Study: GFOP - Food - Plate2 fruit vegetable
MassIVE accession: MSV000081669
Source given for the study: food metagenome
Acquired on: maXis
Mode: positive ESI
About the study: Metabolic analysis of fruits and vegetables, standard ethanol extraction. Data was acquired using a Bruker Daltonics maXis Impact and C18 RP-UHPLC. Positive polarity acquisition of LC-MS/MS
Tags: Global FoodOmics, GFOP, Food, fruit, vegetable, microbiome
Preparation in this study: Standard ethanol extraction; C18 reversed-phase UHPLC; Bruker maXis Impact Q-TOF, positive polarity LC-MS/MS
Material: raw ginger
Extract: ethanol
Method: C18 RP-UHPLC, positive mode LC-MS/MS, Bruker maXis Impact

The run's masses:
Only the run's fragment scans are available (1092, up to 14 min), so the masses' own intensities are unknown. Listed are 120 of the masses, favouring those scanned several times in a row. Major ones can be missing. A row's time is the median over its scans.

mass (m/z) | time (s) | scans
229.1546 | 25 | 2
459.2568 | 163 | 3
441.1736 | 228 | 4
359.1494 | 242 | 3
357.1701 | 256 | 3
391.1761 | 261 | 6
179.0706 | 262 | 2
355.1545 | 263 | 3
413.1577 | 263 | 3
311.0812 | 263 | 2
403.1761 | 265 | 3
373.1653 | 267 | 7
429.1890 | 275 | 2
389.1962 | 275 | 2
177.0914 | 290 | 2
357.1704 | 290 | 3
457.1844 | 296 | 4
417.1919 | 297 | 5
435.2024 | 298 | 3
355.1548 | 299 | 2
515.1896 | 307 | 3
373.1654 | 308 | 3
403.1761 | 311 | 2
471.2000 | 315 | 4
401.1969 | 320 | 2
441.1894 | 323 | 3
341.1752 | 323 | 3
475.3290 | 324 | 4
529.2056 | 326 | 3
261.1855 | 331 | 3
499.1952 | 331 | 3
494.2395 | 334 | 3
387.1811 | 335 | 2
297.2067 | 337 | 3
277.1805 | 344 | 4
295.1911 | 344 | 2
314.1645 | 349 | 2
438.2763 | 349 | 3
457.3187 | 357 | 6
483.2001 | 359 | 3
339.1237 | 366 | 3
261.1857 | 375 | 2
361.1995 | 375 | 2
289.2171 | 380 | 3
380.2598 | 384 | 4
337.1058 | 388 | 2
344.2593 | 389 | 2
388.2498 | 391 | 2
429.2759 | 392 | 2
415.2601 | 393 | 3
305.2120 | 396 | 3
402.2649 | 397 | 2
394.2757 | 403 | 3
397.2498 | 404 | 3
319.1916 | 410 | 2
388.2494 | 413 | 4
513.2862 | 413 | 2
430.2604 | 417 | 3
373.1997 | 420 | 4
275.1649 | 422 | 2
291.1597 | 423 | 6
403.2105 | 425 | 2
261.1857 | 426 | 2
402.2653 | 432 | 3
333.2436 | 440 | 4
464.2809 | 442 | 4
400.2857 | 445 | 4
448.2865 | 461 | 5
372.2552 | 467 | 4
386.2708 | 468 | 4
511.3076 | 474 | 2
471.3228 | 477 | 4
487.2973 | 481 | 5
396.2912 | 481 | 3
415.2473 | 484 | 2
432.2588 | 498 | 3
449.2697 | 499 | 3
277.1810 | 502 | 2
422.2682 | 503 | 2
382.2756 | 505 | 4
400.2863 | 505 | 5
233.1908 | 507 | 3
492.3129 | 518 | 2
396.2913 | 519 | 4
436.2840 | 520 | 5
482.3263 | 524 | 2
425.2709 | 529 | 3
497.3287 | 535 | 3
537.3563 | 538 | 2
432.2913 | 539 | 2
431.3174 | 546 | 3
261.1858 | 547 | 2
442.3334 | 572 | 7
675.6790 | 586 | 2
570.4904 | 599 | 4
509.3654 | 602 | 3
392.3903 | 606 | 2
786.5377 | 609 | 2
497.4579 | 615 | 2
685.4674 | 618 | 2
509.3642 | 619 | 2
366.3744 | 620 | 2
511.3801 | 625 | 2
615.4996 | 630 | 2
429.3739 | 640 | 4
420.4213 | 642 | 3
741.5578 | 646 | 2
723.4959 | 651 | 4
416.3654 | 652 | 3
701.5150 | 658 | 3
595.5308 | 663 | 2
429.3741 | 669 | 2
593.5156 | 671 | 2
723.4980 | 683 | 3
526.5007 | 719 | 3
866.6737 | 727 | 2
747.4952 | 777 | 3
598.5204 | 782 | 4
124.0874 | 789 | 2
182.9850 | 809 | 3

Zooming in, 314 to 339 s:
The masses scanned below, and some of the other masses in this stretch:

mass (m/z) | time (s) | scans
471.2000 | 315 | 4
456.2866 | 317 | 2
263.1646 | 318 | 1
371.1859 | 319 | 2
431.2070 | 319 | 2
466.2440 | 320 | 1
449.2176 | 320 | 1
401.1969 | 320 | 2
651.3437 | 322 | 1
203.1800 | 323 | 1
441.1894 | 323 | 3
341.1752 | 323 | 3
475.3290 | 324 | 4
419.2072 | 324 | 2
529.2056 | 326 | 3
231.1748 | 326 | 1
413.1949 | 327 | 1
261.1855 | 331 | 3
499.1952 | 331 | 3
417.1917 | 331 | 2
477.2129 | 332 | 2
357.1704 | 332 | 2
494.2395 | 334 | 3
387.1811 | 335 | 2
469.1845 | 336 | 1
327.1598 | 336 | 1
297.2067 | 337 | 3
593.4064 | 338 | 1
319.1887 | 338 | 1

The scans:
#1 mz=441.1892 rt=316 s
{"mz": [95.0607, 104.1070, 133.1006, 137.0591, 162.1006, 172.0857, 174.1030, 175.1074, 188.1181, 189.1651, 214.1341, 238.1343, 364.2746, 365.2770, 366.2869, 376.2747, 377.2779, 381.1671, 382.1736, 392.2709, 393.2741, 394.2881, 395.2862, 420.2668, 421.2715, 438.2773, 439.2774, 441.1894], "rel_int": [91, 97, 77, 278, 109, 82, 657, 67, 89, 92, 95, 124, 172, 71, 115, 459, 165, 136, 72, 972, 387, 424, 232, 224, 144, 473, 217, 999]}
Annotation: Best ion formula, uncertain: C23H30NaO7+. This scan alone may not settle the call. Some main peaks are unassigned, so the spectrum may be mixed.

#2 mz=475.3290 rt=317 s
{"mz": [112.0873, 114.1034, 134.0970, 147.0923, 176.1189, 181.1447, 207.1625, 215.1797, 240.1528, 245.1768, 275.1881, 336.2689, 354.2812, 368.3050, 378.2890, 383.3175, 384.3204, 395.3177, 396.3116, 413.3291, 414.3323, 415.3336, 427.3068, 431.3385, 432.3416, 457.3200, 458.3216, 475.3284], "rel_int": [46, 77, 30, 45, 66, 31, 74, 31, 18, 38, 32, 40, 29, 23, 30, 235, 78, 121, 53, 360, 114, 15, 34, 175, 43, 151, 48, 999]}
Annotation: Mass differences fit CO2 to 431.3385. Ranked ion formulas (unconfirmed): C26H43N4O4+ 0.56. The first would be C26H42N4O4 as [M+H]+. Under C26H43N4O4+: fragment formulas: 457.3200 C26H41N4O3+, 431.3385 C25H43N4O2+, 427.3068 C25H39N4O2+, 413.3291 C25H41N4O+, 354.2812 C24H36NO+, 336.2689 C24H34N+, 275.1881 C15H23N4O+, 245.1768 C14H21N4+, 215.1797 C16H23+, 181.1447 C9H17N4+, 176.1189 C10H14N3+, 147.0923 C9H11N2+, 134.0970 C9H12N+, 114.1034 C5H12N3+, 112.0873 C5H10N3+. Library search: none.

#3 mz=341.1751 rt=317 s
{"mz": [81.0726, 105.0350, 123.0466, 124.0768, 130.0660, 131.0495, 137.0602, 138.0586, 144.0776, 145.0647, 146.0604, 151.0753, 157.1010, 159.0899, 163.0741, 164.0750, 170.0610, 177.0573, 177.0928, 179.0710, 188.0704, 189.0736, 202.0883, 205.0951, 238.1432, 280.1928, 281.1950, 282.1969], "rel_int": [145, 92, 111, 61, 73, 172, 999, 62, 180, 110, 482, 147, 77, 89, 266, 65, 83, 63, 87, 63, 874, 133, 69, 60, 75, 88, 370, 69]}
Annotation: Best ion formula, uncertain: C21H25O4+. Some main peaks are unassigned, so the spectrum may be mixed.

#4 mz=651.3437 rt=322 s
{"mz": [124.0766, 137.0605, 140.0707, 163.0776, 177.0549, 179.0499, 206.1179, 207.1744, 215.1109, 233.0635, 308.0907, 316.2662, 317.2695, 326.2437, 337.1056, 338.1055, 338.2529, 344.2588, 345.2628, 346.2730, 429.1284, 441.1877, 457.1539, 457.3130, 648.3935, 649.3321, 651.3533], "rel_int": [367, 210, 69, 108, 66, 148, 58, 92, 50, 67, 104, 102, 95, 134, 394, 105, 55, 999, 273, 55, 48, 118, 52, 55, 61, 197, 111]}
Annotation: By mass alone: 124.0766 C7H10NO+. Formula: undetermined. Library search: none.

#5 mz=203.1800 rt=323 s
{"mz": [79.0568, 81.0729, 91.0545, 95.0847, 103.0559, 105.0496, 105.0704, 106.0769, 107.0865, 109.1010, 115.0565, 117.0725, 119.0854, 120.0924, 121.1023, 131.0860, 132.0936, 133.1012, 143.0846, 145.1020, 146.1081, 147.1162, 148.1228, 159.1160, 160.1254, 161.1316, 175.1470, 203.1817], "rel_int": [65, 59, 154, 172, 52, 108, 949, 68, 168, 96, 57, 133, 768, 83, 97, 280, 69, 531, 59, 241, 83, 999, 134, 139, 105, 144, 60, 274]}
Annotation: Ion formula C15H23+; adduct and structure open.
Assigned peaks:
  91.0545 = C7H7+
  105.0704 = C8H9+ loss of C7H14
  107.0865 = C8H11+ loss of C7H12
  109.1010 = C8H13+ loss of C7H10
  119.0854 = C9H11+ loss of C6H12
  121.1023 = C9H13+ loss of C6H10
  131.0860 = C10H11+ loss of C5H12
  133.1012 = C10H13+ loss of C5H10
  145.1020 = C11H13+ loss of C4H10
  160.1254 = C12H16+•
  203.1817 = precursor

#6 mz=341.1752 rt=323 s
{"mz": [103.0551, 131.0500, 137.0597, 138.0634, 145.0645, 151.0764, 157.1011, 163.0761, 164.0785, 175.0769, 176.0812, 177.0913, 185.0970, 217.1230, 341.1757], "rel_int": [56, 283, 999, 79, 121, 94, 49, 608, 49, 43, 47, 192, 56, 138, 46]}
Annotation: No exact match. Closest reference: Secoisolariciresinol, COc1cc(CC(CO)C(CO)Cc2ccc(O)c(OC)c2)ccc1O ([M+H-2H2O]+ 327.1591), shifted by +14.0157 (+CH2). That gives C21H25O4+. Treat the relationship as a lead only.
Assigned peaks:
  103.0551 = C8H7+
  131.0500 = C9H7O+
  145.0645 = C10H9O+
  151.0764 = C9H11O2+
  163.0761 = C10H11O2+
  177.0913 = C11H13O2+
  185.0970 = C13H13O+
  217.1230 = C14H17O2+
  341.1757 = precursor

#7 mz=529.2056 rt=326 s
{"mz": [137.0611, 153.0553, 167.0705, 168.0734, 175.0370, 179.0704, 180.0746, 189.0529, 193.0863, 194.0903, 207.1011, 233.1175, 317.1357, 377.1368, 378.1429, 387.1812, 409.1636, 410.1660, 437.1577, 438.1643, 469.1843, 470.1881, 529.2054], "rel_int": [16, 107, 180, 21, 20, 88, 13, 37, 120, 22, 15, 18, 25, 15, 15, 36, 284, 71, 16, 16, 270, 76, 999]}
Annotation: [M+Na]+ of C26H34O10; a weak lead is COc1cc(CCC(CC(CCc2cc(OC)c(O)c(OC)c2)OC(C)=O)OC(C)=O)cc(O)c1O or something close to it.
Ranked candidates for C26H34O10 [M+Na]+:
  COc1cc(CCC(CC(CCc2cc(OC)c(O)c(OC)c2)OC(C)=O)OC(C)=O)cc(O)c1O, p=0.40
  none of these, p=0.60
Assigned peaks:
  153.0553 = C8H9O3+
  167.0705 = C9H11O3+
  175.0370 = C8H8NaO3+
  179.0704 = C10H11O3+
  189.0529 = C9H10NaO3+
  193.0863 = C11H13O3+
  233.1175 = C14H17O3+
  317.1357 = C16H22NaO5+
  377.1368 = C21H22NaO5+
  387.1812 = C22H27O6+
  409.1636 = C22H26NaO6+
  437.1577 = C23H26NaO7+ loss of C3H8O3
  469.1843 = C24H30NaO8+ loss of C2H4O2
  529.2054 = precursor

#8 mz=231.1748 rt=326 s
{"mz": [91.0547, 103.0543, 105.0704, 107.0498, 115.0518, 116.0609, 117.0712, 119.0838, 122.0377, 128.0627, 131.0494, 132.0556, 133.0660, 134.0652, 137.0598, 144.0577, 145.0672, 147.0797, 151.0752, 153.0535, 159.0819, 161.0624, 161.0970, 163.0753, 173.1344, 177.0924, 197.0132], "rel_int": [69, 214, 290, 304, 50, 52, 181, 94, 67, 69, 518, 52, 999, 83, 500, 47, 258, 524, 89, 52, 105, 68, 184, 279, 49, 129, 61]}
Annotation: Best ion formula, uncertain: C16H23O+. The call may need more than this one scan.
Assigned peaks:
  91.0547 = C7H7+
  103.0543 = C8H7+
  105.0704 = C8H9+
  107.0498 = C7H7O+
  117.0712 = C9H9+
  131.0494 = C9H7O+
  133.0660 = C9H9O+ loss of C7H14
  159.0819 = C11H11O+ loss of C5H12
  161.0970 = C11H13O+ loss of C5H10

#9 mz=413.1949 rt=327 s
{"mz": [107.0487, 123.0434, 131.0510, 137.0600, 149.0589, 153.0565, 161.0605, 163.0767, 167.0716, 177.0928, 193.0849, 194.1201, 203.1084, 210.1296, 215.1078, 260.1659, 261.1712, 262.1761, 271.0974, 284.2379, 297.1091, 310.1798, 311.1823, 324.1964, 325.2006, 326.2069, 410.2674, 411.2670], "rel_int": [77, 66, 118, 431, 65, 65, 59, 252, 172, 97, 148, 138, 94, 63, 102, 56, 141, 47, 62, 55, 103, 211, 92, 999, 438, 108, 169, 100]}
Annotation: Best ion formula, uncertain: C22H30NaO6+.

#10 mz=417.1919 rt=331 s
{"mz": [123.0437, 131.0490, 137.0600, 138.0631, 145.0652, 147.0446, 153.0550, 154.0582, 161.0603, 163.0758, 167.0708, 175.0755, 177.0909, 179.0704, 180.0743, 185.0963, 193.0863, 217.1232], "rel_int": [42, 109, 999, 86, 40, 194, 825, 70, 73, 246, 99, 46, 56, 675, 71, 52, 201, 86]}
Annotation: Ion formula C23H29O7+; adduct and structure open.
Assigned peaks:
  123.0437 = C7H7O2+
  131.0490 = C9H7O+
  145.0652 = C10H9O+
  147.0446 = C9H7O2+
  153.0550 = C8H9O3+
  161.0603 = C10H9O2+
  163.0758 = C10H11O2+
  167.0708 = C9H11O3+
  175.0755 = C11H11O2+
  177.0909 = C11H13O2+
  179.0704 = C10H11O3+
  185.0963 = C13H13O+
  193.0863 = C11H13O3+
  217.1232 = C14H17O2+

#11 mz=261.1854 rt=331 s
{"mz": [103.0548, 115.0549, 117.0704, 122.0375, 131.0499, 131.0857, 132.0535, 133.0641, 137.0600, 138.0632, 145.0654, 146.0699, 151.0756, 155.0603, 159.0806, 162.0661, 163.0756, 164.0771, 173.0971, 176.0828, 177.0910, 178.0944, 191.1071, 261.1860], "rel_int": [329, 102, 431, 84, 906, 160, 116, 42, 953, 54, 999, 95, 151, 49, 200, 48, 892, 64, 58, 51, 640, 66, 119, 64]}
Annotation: [M+H-H2O]+ of C17H26O3; a weak lead is Paradol, CCCCCCCC(=O)CCc1ccc(O)c(OC)c1 or something close to it. Class: Phenols.
Ranked candidates for C17H26O3 [M+H-H2O]+:
  Paradol, CCCCCCCC(=O)CCc1ccc(O)c(OC)c1, p=0.39
  none of these, p=0.61
Assigned peaks:
  103.0548 = C8H7+
  115.0549 = C9H7+
  117.0704 = C9H9+
  131.0499 = C9H7O+
  131.0857 = C10H11+
  145.0654 = C10H9O+
  151.0756 = C9H11O2+
  159.0806 = C11H11O+
  163.0756 = C10H11O2+ loss of C7H14
  173.0971 = C12H13O+ loss of C5H12O
  177.0910 = C11H13O2+ loss of C6H12
  191.1071 = C12H15O2+ loss of C5H10
  261.1860 = precursor

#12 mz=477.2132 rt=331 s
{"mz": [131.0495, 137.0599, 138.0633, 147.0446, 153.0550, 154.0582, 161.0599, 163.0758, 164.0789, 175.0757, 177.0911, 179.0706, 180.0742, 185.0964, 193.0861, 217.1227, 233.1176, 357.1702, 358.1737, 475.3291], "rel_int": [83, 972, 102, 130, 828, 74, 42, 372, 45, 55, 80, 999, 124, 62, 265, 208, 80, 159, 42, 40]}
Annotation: Ion C25H33O9+, likely [M+H]+ of C25H32O9; structure open.
Ranked candidates for C25H32O9 [M+H]+:
  COc1cc(CCC(CC(CCc2cc(O)c(O)c(OC)c2)OC(C)=O)OC(C)=O)ccc1O, p=0.46
  none of these, p=0.54
Assigned peaks:
  131.0495 = C9H7O+
  147.0446 = C9H7O2+
  153.0550 = C8H9O3+
  161.0599 = C10H9O2+
  163.0758 = C10H11O2+
  175.0757 = C11H11O2+
  177.0911 = C11H13O2+
  179.0706 = C10H11O3+
  185.0964 = C13H13O+
  193.0861 = C11H13O3+
  217.1227 = C14H17O2+
  233.1176 = C14H17O3+
  357.1702 = C21H25O5+

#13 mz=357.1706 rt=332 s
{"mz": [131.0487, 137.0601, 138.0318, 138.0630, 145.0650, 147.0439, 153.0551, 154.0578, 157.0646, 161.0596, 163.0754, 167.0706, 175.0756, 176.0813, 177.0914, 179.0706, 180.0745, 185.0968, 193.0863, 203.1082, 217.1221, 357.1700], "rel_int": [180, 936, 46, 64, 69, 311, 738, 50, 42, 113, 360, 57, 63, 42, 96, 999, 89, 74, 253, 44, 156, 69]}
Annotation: Ion formula C21H25O5+; adduct and structure open.
Assigned peaks:
  131.0487 = C9H7O+
  145.0650 = C10H9O+
  147.0439 = C9H7O2+
  153.0551 = C8H9O3+
  157.0646 = C11H9O+
  161.0596 = C10H9O2+
  163.0754 = C10H11O2+
  167.0706 = C9H11O3+
  175.0756 = C11H11O2+
  177.0914 = C11H13O2+
  179.0706 = C10H11O3+
  185.0968 = C13H13O+
  193.0863 = C11H13O3+
  203.1082 = C13H15O2+
  217.1221 = C14H17O2+
  357.1700 = precursor

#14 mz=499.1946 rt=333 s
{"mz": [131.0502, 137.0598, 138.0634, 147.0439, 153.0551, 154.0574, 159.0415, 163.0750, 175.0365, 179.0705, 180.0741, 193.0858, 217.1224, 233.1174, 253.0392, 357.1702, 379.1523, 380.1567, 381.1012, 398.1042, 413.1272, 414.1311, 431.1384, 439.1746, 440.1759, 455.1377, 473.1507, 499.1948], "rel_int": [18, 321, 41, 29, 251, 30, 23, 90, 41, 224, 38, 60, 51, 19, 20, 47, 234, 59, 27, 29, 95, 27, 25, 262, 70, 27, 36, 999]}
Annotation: Comes out with scan 12, and together they fit one molecule, C25H32O9, as [M+H]+ there and [M+Na]+ here. Tentatively COc1cc(CCC(CC(CCc2cc(O)c(O)c(OC)c2)OC(C)=O)OC(C)=O)ccc1O (C25H32O9, [M+Na]+). Class: Diarylheptanoids.
Ranked candidates for C25H32O9 [M+Na]+:
  COc1cc(CCC(CC(CCc2cc(O)c(O)c(OC)c2)OC(C)=O)OC(C)=O)ccc1O, p=0.55
  none of these, p=0.45
Assigned peaks:
  131.0502 = C9H7O+
  147.0439 = C9H7O2+
  153.0551 = C8H9O3+
  159.0415 = C8H8NaO2+
  163.0750 = C10H11O2+
  175.0365 = C8H8NaO3+
  179.0705 = C10H11O3+
  193.0858 = C11H13O3+
  217.1224 = C14H17O2+
  233.1174 = C14H17O3+
  357.1702 = C21H25O5+
  379.1523 = C21H24NaO5+
  439.1746 = C23H28NaO7+ loss of C2H4O2
  499.1948 = precursor

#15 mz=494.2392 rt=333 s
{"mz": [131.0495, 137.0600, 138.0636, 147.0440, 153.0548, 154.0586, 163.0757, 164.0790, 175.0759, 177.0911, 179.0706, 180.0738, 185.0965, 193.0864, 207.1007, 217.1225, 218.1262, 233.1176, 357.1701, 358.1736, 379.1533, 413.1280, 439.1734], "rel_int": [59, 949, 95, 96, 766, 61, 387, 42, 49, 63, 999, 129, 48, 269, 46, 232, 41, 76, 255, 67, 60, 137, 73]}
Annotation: Appears at about the same time as scan 14, and together they fit one molecule, C25H32O9, as [M+Na]+ there and [M+NH4]+ here. [M+NH4]+ of C25H32O9; a weak lead is COc1cc(CCC(CC(CCc2cc(O)c(O)c(OC)c2)OC(C)=O)OC(C)=O)ccc1O or something close to it. Class: Diarylheptanoids.
Ranked candidates for C25H32O9 [M+NH4]+:
  COc1cc(CCC(CC(CCc2cc(O)c(O)c(OC)c2)OC(C)=O)OC(C)=O)ccc1O, p=0.39
  none of these, p=0.61
Assigned peaks:
  131.0495 = C9H7O+
  147.0440 = C9H7O2+
  153.0548 = C8H9O3+
  163.0757 = C10H11O2+
  175.0759 = C11H11O2+
  177.0911 = C11H13O2+
  179.0706 = C10H11O3+
  185.0965 = C13H13O+
  193.0864 = C11H13O3+
  217.1225 = C14H17O2+
  233.1176 = C14H17O3+
  357.1701 = C21H25O5+

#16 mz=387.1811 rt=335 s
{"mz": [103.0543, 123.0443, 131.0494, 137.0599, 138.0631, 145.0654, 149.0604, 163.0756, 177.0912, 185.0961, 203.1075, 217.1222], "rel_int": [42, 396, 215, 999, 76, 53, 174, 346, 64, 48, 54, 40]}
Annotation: Ion formula C22H27O6+; adduct and structure open.
Ranked candidates:
  COc1cc(CCC(C=CCCc2ccc(O)c(O)c2)OC(C)=O)ccc1O as [M+H]+ (in silico), p=0.09
  COc1cc(CCC(CC(O)CCc2ccc(O)c(O)c2)OC(C)=O)ccc1O as [M+H-H2O]+ (in silico), p=0.03
  none of these, p=0.88
Assigned peaks:
  103.0543 = C8H7+
  123.0443 = C7H7O2+
  131.0494 = C9H7O+
  145.0654 = C10H9O+
  149.0604 = C9H9O2+
  163.0756 = C10H11O2+
  177.0912 = C11H13O2+
  185.0961 = C13H13O+
  203.1075 = C13H15O2+
  217.1222 = C14H17O2+

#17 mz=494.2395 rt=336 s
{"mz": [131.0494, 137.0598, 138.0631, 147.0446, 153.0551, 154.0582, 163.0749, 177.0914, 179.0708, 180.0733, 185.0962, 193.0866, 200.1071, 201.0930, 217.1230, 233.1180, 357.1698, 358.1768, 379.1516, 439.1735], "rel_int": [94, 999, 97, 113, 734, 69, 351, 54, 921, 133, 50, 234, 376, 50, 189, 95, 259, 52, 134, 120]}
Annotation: Elutes with scan 14, and together they fit one molecule, C25H32O9, as [M+Na]+ there and [M+NH4]+ here. So this ion is probably C25H36NO9+.
Assigned peaks:
  131.0494 = C9H7O+
  147.0446 = C9H7O2+
  153.0551 = C8H9O3+
  163.0749 = C10H11O2+
  177.0914 = C11H13O2+
  179.0708 = C10H11O3+
  185.0962 = C13H13O+
  193.0866 = C11H13O3+
  200.1071 = C13H14NO+
  217.1230 = C14H17O2+
  233.1180 = C14H17O3+
  357.1698 = C21H25O5+

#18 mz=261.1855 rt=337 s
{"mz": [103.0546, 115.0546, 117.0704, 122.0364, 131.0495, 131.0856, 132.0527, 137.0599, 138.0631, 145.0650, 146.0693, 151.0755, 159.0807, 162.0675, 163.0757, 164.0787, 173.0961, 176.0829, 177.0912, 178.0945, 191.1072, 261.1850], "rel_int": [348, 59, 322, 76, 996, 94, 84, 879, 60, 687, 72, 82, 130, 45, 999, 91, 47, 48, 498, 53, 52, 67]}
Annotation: Ion formula C17H25O2+; adduct and structure open. Class: Phenols.
Assigned peaks:
  103.0546 = C8H7+
  115.0546 = C9H7+
  117.0704 = C9H9+
  131.0495 = C9H7O+
  131.0856 = C10H11+
  145.0650 = C10H9O+
  151.0755 = C9H11O2+
  159.0807 = C11H11O+
  163.0757 = C10H11O2+ loss of C7H14
  173.0961 = C12H13O+ loss of C5H12O
  177.0912 = C11H13O2+ loss of C6H12
  191.1072 = C12H15O2+ loss of C5H10
  261.1850 = precursor

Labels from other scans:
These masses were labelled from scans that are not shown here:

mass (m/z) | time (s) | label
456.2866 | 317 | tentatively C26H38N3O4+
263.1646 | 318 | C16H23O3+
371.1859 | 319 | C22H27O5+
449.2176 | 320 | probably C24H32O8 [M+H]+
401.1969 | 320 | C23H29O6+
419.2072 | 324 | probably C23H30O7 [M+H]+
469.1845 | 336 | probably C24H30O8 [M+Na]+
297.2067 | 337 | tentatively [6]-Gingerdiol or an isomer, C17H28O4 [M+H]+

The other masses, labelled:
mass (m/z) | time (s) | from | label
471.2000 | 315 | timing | probably [M+Na]+ of the molecule that gives 449.2176 (C24H32O8)
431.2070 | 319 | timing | probably [M+H-H2O]+ of the molecule that gives 449.2176 (C24H32O8)
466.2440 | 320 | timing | probably [M+NH4]+ of the molecule that gives 449.2176 (C24H32O8)
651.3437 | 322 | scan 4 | not assigned
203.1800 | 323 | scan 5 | C15H23+
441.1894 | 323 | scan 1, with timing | probably [M+Na]+ of the molecule that gives 419.2072 (C23H30O7)
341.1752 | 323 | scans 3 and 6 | tentatively C21H25O4+ (the spectrum may be mixed)
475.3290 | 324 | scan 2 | not assigned
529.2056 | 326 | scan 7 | tentatively COc1cc(CCC(CC(CCc2cc(OC)c(O)c(OC)c2)OC(C)=O)OC(C)=O)cc(O)c1O or an isomer, C26H34O10 [M+Na]+
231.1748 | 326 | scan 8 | tentatively C16H23O+
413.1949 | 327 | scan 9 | tentatively C22H30NaO6+
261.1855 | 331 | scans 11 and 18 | tentatively Paradol or an isomer, C17H26O3 [M+H-H2O]+
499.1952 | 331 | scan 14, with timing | probably [M+Na]+ of the molecule that gives 494.2395 (C25H32O9)
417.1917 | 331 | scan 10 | C23H29O7+
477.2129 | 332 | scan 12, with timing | probably [M+H]+ of the molecule that gives 494.2395 (C25H32O9)
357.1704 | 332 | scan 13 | C21H25O5+
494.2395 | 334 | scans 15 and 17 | tentatively COc1cc(CCC(CC(CCc2cc(O)c(O)c(OC)c2)OC(C)=O)OC(C)=O)ccc1O or an isomer, C25H32O9 [M+NH4]+
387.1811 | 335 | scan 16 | C22H27O6+
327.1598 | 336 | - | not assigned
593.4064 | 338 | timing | probably [2M+H]+ of the molecule that gives 297.2067 (tentatively [6]-Gingerdiol or an isomer)
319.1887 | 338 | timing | probably [M+Na]+ of the molecule that gives 297.2067 (tentatively [6]-Gingerdiol or an isomer)

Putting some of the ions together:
- At 320 s, 4 masses probably come from one molecule, C24H32O8: 449.2176 [M+H]+, 471.2000 [M+Na]+, 466.2440 [M+NH4]+ and 431.2070 [M+H-H2O]+.
- At 324 s, 2 masses probably come from one molecule, C23H30O7: 419.2072 [M+H]+ and 441.1894 [M+Na]+.
- At 334 s, 3 masses probably come from one molecule, tentatively COc1cc(CCC(CC(CCc2cc(O)c(O)c(OC)c2)OC(C)=O)OC(C)=O)ccc1O or an isomer (C25H32O9): 494.2395 [M+NH4]+, 477.2129 [M+H]+ and 499.1952 [M+Na]+.
- At 337 s, 3 masses probably come from one molecule, tentatively [6]-Gingerdiol or an isomer (C17H28O4): 297.2067 [M+H]+, 319.1887 [M+Na]+ and 593.4064 [2M+H]+.